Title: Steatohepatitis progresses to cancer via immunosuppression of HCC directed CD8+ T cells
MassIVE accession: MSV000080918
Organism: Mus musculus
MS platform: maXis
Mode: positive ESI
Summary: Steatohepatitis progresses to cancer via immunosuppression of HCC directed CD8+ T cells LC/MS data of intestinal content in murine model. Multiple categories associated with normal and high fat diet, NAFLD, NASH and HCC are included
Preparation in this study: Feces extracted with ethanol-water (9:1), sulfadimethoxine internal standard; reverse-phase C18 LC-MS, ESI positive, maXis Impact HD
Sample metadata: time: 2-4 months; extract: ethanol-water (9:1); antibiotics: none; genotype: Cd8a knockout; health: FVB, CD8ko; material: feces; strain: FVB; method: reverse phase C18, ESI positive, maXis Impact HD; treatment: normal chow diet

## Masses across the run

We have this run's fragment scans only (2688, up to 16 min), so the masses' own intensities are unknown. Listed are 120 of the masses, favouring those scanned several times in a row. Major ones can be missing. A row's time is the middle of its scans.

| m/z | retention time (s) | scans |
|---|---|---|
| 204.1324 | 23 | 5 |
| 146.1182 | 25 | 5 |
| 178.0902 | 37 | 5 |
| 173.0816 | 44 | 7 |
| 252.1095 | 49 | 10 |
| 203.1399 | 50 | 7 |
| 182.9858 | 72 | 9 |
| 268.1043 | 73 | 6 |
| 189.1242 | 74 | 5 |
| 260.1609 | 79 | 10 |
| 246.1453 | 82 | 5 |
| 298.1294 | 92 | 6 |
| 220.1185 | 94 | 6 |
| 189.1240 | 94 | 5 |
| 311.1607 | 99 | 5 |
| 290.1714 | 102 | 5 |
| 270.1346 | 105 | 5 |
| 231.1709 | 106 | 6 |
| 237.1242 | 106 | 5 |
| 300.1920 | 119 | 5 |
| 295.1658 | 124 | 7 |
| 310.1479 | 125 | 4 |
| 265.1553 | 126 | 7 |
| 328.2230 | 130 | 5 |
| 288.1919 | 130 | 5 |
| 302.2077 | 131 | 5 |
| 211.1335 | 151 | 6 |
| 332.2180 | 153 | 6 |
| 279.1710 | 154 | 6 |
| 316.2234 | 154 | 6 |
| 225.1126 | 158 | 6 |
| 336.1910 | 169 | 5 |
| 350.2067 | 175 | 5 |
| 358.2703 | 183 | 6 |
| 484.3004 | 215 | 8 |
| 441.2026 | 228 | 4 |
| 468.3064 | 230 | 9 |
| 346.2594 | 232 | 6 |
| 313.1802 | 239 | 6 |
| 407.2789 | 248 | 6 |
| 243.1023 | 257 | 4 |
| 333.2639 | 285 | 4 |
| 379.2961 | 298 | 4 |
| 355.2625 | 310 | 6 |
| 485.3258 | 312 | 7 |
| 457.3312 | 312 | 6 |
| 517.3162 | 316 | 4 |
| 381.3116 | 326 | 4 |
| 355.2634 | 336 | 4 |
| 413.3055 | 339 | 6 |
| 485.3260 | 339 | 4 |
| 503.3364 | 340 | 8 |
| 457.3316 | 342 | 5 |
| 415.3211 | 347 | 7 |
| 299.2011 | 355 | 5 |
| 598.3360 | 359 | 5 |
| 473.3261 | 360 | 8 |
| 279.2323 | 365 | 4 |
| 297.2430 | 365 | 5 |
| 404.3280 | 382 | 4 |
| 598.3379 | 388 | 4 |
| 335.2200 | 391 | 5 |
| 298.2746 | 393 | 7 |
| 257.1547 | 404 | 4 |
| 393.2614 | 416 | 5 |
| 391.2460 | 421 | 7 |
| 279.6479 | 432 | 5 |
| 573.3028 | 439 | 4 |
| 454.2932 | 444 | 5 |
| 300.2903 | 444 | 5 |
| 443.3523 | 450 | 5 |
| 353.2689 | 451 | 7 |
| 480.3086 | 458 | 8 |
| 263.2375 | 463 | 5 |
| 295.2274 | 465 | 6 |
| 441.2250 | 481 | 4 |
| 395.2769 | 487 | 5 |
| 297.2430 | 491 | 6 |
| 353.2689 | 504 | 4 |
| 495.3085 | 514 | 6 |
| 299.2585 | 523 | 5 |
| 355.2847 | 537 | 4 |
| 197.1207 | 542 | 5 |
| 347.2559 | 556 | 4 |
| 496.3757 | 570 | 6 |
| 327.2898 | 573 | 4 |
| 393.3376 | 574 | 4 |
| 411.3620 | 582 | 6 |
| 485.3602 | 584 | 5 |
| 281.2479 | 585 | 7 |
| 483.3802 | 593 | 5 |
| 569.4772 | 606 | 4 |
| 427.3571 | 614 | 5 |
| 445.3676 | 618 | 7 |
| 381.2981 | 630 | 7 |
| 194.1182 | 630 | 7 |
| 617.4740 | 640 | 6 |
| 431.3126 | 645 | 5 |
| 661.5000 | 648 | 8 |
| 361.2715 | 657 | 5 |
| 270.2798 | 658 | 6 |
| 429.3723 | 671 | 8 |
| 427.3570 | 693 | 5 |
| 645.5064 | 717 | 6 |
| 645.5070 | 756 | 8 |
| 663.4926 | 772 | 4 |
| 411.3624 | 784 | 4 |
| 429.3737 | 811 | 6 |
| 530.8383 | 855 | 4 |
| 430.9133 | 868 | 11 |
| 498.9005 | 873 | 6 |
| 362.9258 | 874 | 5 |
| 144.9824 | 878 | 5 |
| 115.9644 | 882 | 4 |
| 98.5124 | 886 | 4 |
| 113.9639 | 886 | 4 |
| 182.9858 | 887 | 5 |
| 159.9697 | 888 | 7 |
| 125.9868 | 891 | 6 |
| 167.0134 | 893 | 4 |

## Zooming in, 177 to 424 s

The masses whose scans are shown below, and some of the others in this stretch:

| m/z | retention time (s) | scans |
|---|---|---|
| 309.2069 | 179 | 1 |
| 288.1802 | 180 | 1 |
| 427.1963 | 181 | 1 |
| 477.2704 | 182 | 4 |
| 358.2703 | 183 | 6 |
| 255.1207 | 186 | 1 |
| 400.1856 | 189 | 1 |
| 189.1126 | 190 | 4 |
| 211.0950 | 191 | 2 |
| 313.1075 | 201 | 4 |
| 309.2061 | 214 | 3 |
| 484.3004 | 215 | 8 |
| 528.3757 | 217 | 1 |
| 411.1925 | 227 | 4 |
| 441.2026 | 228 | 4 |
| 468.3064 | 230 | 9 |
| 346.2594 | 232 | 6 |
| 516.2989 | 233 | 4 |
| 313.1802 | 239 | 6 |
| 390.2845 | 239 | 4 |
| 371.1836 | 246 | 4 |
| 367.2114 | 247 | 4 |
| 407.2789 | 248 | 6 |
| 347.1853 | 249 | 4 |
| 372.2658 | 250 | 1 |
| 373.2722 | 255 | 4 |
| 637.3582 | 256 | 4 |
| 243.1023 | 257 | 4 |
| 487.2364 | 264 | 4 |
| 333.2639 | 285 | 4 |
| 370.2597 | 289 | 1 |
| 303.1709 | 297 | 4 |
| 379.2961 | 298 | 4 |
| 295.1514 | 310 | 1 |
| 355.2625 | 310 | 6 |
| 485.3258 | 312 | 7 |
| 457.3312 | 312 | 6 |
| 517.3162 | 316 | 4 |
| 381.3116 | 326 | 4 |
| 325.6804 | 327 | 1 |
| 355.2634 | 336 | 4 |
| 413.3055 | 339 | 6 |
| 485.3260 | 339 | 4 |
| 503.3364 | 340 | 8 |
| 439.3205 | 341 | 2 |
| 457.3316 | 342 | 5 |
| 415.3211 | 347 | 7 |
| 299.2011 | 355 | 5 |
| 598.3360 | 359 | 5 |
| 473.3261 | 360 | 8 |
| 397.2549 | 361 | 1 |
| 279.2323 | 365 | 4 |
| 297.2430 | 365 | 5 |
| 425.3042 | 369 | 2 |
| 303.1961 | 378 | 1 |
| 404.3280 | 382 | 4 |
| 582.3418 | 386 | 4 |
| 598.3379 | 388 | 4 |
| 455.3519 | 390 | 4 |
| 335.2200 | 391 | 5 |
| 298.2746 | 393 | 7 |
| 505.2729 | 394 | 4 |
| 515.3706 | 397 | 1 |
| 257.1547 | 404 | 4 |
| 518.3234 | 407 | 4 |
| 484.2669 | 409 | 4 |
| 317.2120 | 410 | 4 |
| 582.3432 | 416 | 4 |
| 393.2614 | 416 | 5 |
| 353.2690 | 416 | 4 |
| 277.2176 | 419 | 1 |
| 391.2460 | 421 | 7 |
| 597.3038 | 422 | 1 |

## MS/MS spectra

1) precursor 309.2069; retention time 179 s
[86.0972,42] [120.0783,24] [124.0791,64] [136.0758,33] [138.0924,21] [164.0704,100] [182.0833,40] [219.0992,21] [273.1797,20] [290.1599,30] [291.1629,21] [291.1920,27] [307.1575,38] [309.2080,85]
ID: Small ions: 86.0972 C5H12N+. Possible markers: 86.0972 (leucine or isoleucine immonium). Formula: undetermined. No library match.

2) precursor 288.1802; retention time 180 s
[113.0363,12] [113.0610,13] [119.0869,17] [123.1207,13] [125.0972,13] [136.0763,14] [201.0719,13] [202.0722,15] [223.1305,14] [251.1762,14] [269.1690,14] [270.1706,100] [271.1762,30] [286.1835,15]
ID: Ion formula probably C14H26NO5+.
Annotated peaks: 113.0610 = C6H9O2+; 119.0869 = C9H11+; 125.0972 = C8H13O+; 136.0763 = C8H10NO+; 202.0722 = C8H12NO5+ (C6H14 lost); 270.1706 = C14H24NO4+ (H2O lost)

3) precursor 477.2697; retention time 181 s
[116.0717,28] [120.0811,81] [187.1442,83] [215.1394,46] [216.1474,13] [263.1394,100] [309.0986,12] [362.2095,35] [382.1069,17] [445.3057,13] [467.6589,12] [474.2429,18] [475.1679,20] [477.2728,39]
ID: Ion C24H37N4O6+, likely [M+H]+ of C24H36N4O6; structure open. Likely class: Polypeptides.
Candidates for C24H36N4O6 [M+H]+, with the chance of each: CCC(C)C(NC(=O)C(N)C(C)O)C(=O)NC(Cc1ccccc1)C(=O)N1CCCC1C(=O)O (in silico), p=11%; CC(C)CC(NC(=O)C(N)C(C)O)C(=O)NC(Cc1ccccc1)C(=O)N1CCCC1C(=O)O (in silico), p=6%; none of these, p=83%
Annotated peaks: 116.0717 = C5H10NO2+; 120.0811 = C8H10N+; 187.1442 = C9H19N2O2+; 215.1394 = C10H19N2O3+; 263.1394 = C14H19N2O3+; 309.0986 = C13H15N3O6+•; 362.2095 = C19H28N3O4+; 477.2728 = precursor

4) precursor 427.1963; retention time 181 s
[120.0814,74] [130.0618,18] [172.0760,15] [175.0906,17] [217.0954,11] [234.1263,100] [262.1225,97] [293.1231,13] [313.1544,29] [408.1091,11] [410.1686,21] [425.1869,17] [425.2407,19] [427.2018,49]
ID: Ion formula probably C22H27N4O5+.
Candidates for C22H26N4O5 [M+H]+, with the chance of each: Asn-Phe-Phe, NC(=O)CC(N)C(=O)NC(Cc1ccccc1)C(=O)NC(Cc1ccccc1)C(=O)O, p=29%; Phe-Asn-Phe, NC(=O)CC(NC(=O)C(N)Cc1ccccc1)C(=O)NC(Cc1ccccc1)C(=O)O, p=20%; none of these, p=51%
Annotated peaks: 120.0814 = C8H10N+; 130.0618 = C4H8N3O2+; 172.0760 = C11H10NO+; 234.1263 = C14H18O3+•; 262.1225 = C18H16NO+; 293.1231 = C13H17N4O4+; 313.1544 = C18H21N2O3+; 427.2018 = precursor

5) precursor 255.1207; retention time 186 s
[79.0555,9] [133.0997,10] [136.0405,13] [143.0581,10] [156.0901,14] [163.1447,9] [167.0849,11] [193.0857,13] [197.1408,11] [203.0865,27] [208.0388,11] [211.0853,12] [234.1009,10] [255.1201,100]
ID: Ion formula C11H20NaO5+; adduct and structure open. Another ion of the same compound would help confirm this.

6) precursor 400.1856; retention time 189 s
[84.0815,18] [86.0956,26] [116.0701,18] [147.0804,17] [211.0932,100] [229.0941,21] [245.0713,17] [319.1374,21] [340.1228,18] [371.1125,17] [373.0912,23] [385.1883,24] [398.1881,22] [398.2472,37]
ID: Small ions: 116.0701 C5H10NO2+, 86.0956 C5H12N+, 84.0815 C5H10N+. Possible markers: 86.0956 (leucine or isoleucine immonium), 84.0815 (lysine or pipecolate immonium). Formula: undetermined. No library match.

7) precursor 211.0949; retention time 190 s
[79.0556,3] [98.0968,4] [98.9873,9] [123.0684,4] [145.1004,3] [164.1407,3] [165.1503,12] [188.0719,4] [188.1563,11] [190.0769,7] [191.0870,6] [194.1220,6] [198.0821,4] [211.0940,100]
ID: Ion formula C9H16NaO4+; adduct and structure open. Another ion of the same compound would help confirm this.

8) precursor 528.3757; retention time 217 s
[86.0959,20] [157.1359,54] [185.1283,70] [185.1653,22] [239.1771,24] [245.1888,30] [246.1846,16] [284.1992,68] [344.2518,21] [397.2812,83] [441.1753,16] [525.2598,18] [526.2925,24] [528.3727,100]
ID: Ion formula probably C26H50N5O6+.
Candidates for C26H49N5O6 [M+H]+, with the chance of each: CC(C)CC(N)C(=O)NC(C(=O)NC(C)C(=O)NC(CC(C)C)C(=O)NC(CC(C)C)C(=O)O)C(C)C, p=14%; none of these, p=86%
Annotated peaks: 86.0959 = C5H12N+; 185.1283 = C9H17N2O2+; 185.1653 = C10H21N2O+; 239.1771 = C13H23N2O2+; 397.2812 = C20H37N4O4+; 528.3727 = precursor

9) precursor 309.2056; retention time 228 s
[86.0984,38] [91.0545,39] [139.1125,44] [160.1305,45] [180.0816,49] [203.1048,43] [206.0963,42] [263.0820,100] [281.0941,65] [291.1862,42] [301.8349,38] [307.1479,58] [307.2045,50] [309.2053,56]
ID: Small ions: 91.0545 C7H7+. Possible markers: 91.0545 (benzyl or tropylium). Formula: undetermined. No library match.

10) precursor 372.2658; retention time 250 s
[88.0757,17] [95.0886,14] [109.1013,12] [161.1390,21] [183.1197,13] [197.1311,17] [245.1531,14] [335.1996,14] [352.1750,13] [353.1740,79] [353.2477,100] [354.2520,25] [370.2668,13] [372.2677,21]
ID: Small ions: 161.1390 C6H17N4O+, 109.1013 C8H13+, 88.0757 C4H10NO+. Formula: undetermined. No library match.

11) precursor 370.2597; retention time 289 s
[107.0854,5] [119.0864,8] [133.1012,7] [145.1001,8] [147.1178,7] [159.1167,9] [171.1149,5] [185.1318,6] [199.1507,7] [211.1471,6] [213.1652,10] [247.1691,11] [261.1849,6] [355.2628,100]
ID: Small ions: 159.1167 C12H15+, 147.1178 C11H15+, 133.1012 C10H13+, 119.0864 C9H11+, 107.0854 C8H11+. Formula: undetermined. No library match.

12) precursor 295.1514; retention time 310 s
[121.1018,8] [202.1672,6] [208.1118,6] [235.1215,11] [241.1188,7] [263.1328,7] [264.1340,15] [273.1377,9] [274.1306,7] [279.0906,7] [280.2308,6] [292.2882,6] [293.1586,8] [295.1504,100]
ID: Ion formula probably C14H24NaO5+. Another ion of the same compound would help confirm this.

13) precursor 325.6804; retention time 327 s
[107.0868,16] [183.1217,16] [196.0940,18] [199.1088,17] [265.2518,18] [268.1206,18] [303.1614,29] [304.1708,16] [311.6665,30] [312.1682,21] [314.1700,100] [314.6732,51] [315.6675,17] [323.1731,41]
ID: Small ions: 107.0868 C8H11+. Formula: undetermined. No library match.

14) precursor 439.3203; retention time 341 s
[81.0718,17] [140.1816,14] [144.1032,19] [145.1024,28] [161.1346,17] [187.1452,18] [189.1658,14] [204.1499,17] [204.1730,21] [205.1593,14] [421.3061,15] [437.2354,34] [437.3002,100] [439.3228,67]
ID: Ion formula probably C29H43O3+. This scan alone may not settle the call. Some main peaks are unassigned, so the spectrum may be mixed.

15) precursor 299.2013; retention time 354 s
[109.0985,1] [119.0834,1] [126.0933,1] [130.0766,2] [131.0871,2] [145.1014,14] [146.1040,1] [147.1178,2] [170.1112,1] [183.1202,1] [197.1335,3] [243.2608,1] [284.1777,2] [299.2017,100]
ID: Ion formula C20H27O2+; adduct and structure open.
Annotated peaks: 145.1014 = C11H13+; 147.1178 = C11H15+; 197.1335 = C15H17+; 284.1777 = C19H24O2+•; 299.2017 = precursor

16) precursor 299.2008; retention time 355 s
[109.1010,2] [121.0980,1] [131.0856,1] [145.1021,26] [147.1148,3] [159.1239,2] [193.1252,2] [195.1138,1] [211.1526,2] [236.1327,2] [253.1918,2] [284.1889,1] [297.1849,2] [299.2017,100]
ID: Ion formula C20H27O2+; adduct and structure open.
Annotated peaks: 109.1010 = C8H13+; 131.0856 = C10H11+; 145.1021 = C11H13+; 299.2017 = precursor

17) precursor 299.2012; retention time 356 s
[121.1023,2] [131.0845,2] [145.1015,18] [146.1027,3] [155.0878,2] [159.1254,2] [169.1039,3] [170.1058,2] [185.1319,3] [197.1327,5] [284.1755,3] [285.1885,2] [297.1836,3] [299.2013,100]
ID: Ion formula C20H27O2+; adduct and structure open.
Candidates, with the chance of each: CC(C)(O)c1ccc2c(c1)CCC1C(C)(C(=O)O)CCCC21C as [M+H-H2O]+, p=19%; C=C(C)c1ccc2c(c1)CCC1C(C)(C(=O)O)CCCC21C as [M+H]+, p=7%; C=CC1CC2(C)C(=O)CCC2C2CC=C3CC(=O)CCC3C12 as [M+H]+, p=4%; none of these, p=70%
Annotated peaks: 121.1023 = C9H13+; 145.1015 = C11H13+; 185.1319 = C14H17+; 197.1327 = C15H17+; 284.1755 = C19H24O2+•; 299.2013 = precursor

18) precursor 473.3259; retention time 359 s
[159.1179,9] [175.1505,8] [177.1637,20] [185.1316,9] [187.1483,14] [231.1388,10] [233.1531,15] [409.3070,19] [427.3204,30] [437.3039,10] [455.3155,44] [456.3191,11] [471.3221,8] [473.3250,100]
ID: Ion formula C29H45O5+; adduct and structure open.
Annotated peaks: 159.1179 = C12H15+; 177.1637 = C13H21+; 185.1316 = C14H17+; 187.1483 = C14H19+; 231.1388 = C15H19O2+; 233.1531 = C15H21O2+; 427.3204 = C28H43O3+ (CH2O2 lost); 437.3039 = C29H41O3+ (2 H2O lost); 455.3155 = C29H43O4+ (H2O lost)

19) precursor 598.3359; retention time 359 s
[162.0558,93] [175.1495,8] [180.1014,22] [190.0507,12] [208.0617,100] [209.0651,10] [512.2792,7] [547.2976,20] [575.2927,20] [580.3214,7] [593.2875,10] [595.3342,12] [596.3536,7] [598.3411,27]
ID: Ranked ion formulas (unconfirmed): C27H53NO11P+, score 0.46; C34H48NO8+, score 0.40; C32H49NNaO8+, score 0.11. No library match.

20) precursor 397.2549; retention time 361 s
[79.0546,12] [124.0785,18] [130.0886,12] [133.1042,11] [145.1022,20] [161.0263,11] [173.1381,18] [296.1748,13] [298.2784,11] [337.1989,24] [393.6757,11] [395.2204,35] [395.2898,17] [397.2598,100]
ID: Small ions: 145.1022 C11H13+, 79.0546 C6H7+. Formula: undetermined. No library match.

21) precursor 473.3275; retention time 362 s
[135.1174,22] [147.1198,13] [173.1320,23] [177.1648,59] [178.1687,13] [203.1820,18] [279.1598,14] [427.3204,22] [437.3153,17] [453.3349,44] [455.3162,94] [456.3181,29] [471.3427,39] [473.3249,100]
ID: Ion formula C29H45O5+; adduct and structure open.
Annotated peaks: 135.1174 = C10H15+; 173.1320 = C13H17+; 177.1648 = C13H21+; 279.1598 = C16H23O4+; 427.3204 = C28H43O3+ (CH2O2 lost); 455.3162 = C29H43O4+ (H2O lost); 473.3249 = precursor

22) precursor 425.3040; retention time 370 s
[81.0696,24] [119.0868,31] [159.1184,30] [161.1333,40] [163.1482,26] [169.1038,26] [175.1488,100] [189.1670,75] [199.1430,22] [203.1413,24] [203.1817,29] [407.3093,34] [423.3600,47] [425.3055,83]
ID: Ion formula probably C28H41O3+. Possibly formed in the source.

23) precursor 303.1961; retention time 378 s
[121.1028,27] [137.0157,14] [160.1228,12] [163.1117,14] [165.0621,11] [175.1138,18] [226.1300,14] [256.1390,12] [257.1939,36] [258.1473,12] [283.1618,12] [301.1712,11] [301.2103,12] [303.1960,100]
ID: Ion formula probably C19H27O3+. Some main peaks are unassigned, so the spectrum may be mixed.

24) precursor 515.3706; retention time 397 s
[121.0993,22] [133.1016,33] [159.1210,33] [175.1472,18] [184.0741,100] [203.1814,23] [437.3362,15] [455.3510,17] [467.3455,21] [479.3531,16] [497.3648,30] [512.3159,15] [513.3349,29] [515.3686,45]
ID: Neutral losses: C2H4O2 to 455.3510. Small ions: 133.1016 C10H13+. Formula: undetermined. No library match.

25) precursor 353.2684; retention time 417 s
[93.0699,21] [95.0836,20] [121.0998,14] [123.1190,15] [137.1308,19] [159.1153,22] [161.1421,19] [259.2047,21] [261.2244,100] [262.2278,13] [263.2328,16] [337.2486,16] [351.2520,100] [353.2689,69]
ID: Ion C21H37O4+, likely [M+H]+ of C21H36O4; structure open.

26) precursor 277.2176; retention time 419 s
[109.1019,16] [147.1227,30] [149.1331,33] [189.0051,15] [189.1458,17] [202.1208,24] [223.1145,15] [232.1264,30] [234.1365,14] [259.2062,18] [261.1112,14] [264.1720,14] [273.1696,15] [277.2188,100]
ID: Ion formula probably C18H29O2+. Some main peaks are unassigned, so the spectrum may be mixed.

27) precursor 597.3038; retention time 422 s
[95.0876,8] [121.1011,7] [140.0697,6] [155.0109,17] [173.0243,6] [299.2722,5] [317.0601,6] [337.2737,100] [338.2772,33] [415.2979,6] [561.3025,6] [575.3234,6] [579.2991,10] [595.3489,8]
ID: Probably LPI 18:2, C27H49O12P, as [M+H]+.
Annotated peaks: 121.1011 = C9H13+; 155.0109 = C3H8O5P+; 299.2722 = C22H35+; 337.2737 = C21H37O3+; 415.2979 = C23H44O4P+

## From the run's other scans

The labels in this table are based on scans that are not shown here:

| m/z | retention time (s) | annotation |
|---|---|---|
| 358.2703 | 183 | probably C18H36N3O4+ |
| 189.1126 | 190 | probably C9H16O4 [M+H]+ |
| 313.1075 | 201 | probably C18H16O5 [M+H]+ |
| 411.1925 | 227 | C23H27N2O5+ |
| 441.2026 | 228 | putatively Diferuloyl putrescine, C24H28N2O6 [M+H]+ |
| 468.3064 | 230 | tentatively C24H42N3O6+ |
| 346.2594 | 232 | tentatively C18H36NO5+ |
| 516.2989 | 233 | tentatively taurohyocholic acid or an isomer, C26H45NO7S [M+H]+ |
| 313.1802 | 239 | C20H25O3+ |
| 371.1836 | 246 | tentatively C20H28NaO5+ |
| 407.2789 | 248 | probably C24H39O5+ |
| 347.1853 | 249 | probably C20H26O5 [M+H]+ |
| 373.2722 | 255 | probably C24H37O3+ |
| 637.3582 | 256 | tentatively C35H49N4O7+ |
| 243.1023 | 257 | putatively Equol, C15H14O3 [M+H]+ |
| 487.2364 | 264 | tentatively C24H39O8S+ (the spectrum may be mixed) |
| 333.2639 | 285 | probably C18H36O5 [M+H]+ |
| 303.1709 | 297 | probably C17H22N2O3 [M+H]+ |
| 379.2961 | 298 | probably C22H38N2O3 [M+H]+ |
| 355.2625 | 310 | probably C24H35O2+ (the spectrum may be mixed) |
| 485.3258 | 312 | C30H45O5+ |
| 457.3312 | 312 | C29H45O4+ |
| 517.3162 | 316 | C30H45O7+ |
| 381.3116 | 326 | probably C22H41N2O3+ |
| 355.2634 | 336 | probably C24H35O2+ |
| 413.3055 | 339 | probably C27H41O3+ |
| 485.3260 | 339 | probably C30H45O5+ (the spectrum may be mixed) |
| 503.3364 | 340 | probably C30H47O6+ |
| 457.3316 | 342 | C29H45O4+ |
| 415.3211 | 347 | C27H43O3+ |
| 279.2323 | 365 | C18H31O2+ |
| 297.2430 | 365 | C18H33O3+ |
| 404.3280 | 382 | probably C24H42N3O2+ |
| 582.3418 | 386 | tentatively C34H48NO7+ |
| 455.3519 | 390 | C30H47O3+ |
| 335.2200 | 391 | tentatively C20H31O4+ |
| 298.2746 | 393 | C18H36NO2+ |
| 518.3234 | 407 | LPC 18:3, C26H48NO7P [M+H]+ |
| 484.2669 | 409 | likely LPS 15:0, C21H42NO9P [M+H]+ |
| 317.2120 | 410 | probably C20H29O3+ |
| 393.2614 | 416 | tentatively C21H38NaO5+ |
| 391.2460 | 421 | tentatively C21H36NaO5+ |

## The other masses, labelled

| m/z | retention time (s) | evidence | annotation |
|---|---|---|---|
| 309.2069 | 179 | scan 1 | unknown |
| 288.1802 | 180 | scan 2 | tentatively C14H26NO5+ |
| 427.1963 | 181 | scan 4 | tentatively C22H27N4O5+ |
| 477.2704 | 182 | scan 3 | probably C24H36N4O6 [M+H]+ |
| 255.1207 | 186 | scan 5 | probably C11H20NaO5+ |
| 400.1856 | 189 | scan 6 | unknown |
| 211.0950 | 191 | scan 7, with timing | probably [M+Na]+ of the molecule that gives 189.1126 (C9H16O4) |
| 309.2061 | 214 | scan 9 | unknown |
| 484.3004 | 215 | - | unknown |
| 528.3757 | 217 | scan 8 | tentatively C26H50N5O6+ |
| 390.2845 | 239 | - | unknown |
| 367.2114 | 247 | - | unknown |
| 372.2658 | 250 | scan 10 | unknown |
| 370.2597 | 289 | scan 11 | unknown |
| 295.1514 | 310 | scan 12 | tentatively C14H24NaO5+ |
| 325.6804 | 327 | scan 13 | unknown |
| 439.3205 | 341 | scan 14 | tentatively C29H43O3+ (the spectrum may be mixed) |
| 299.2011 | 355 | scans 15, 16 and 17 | C20H27O2+ |
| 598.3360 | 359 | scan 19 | unknown |
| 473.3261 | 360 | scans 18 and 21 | C29H45O5+ |
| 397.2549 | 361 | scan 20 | unknown |
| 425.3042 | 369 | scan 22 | tentatively C28H41O3+ |
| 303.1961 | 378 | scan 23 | tentatively C19H27O3+ (the spectrum may be mixed) |
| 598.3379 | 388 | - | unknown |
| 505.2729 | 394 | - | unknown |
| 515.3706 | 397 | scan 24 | unknown |
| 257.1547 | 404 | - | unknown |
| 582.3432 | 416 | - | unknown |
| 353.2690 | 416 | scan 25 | probably C21H36O4 [M+H]+ |
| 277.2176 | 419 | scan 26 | tentatively C18H29O2+ (the spectrum may be mixed) |
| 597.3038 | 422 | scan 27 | likely LPI 18:2, C27H49O12P [M+H]+ |

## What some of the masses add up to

- At 190 s, 2 masses probably come from one molecule, C9H16O4: 189.1126 [M+H]+ and 211.0950 [M+Na]+.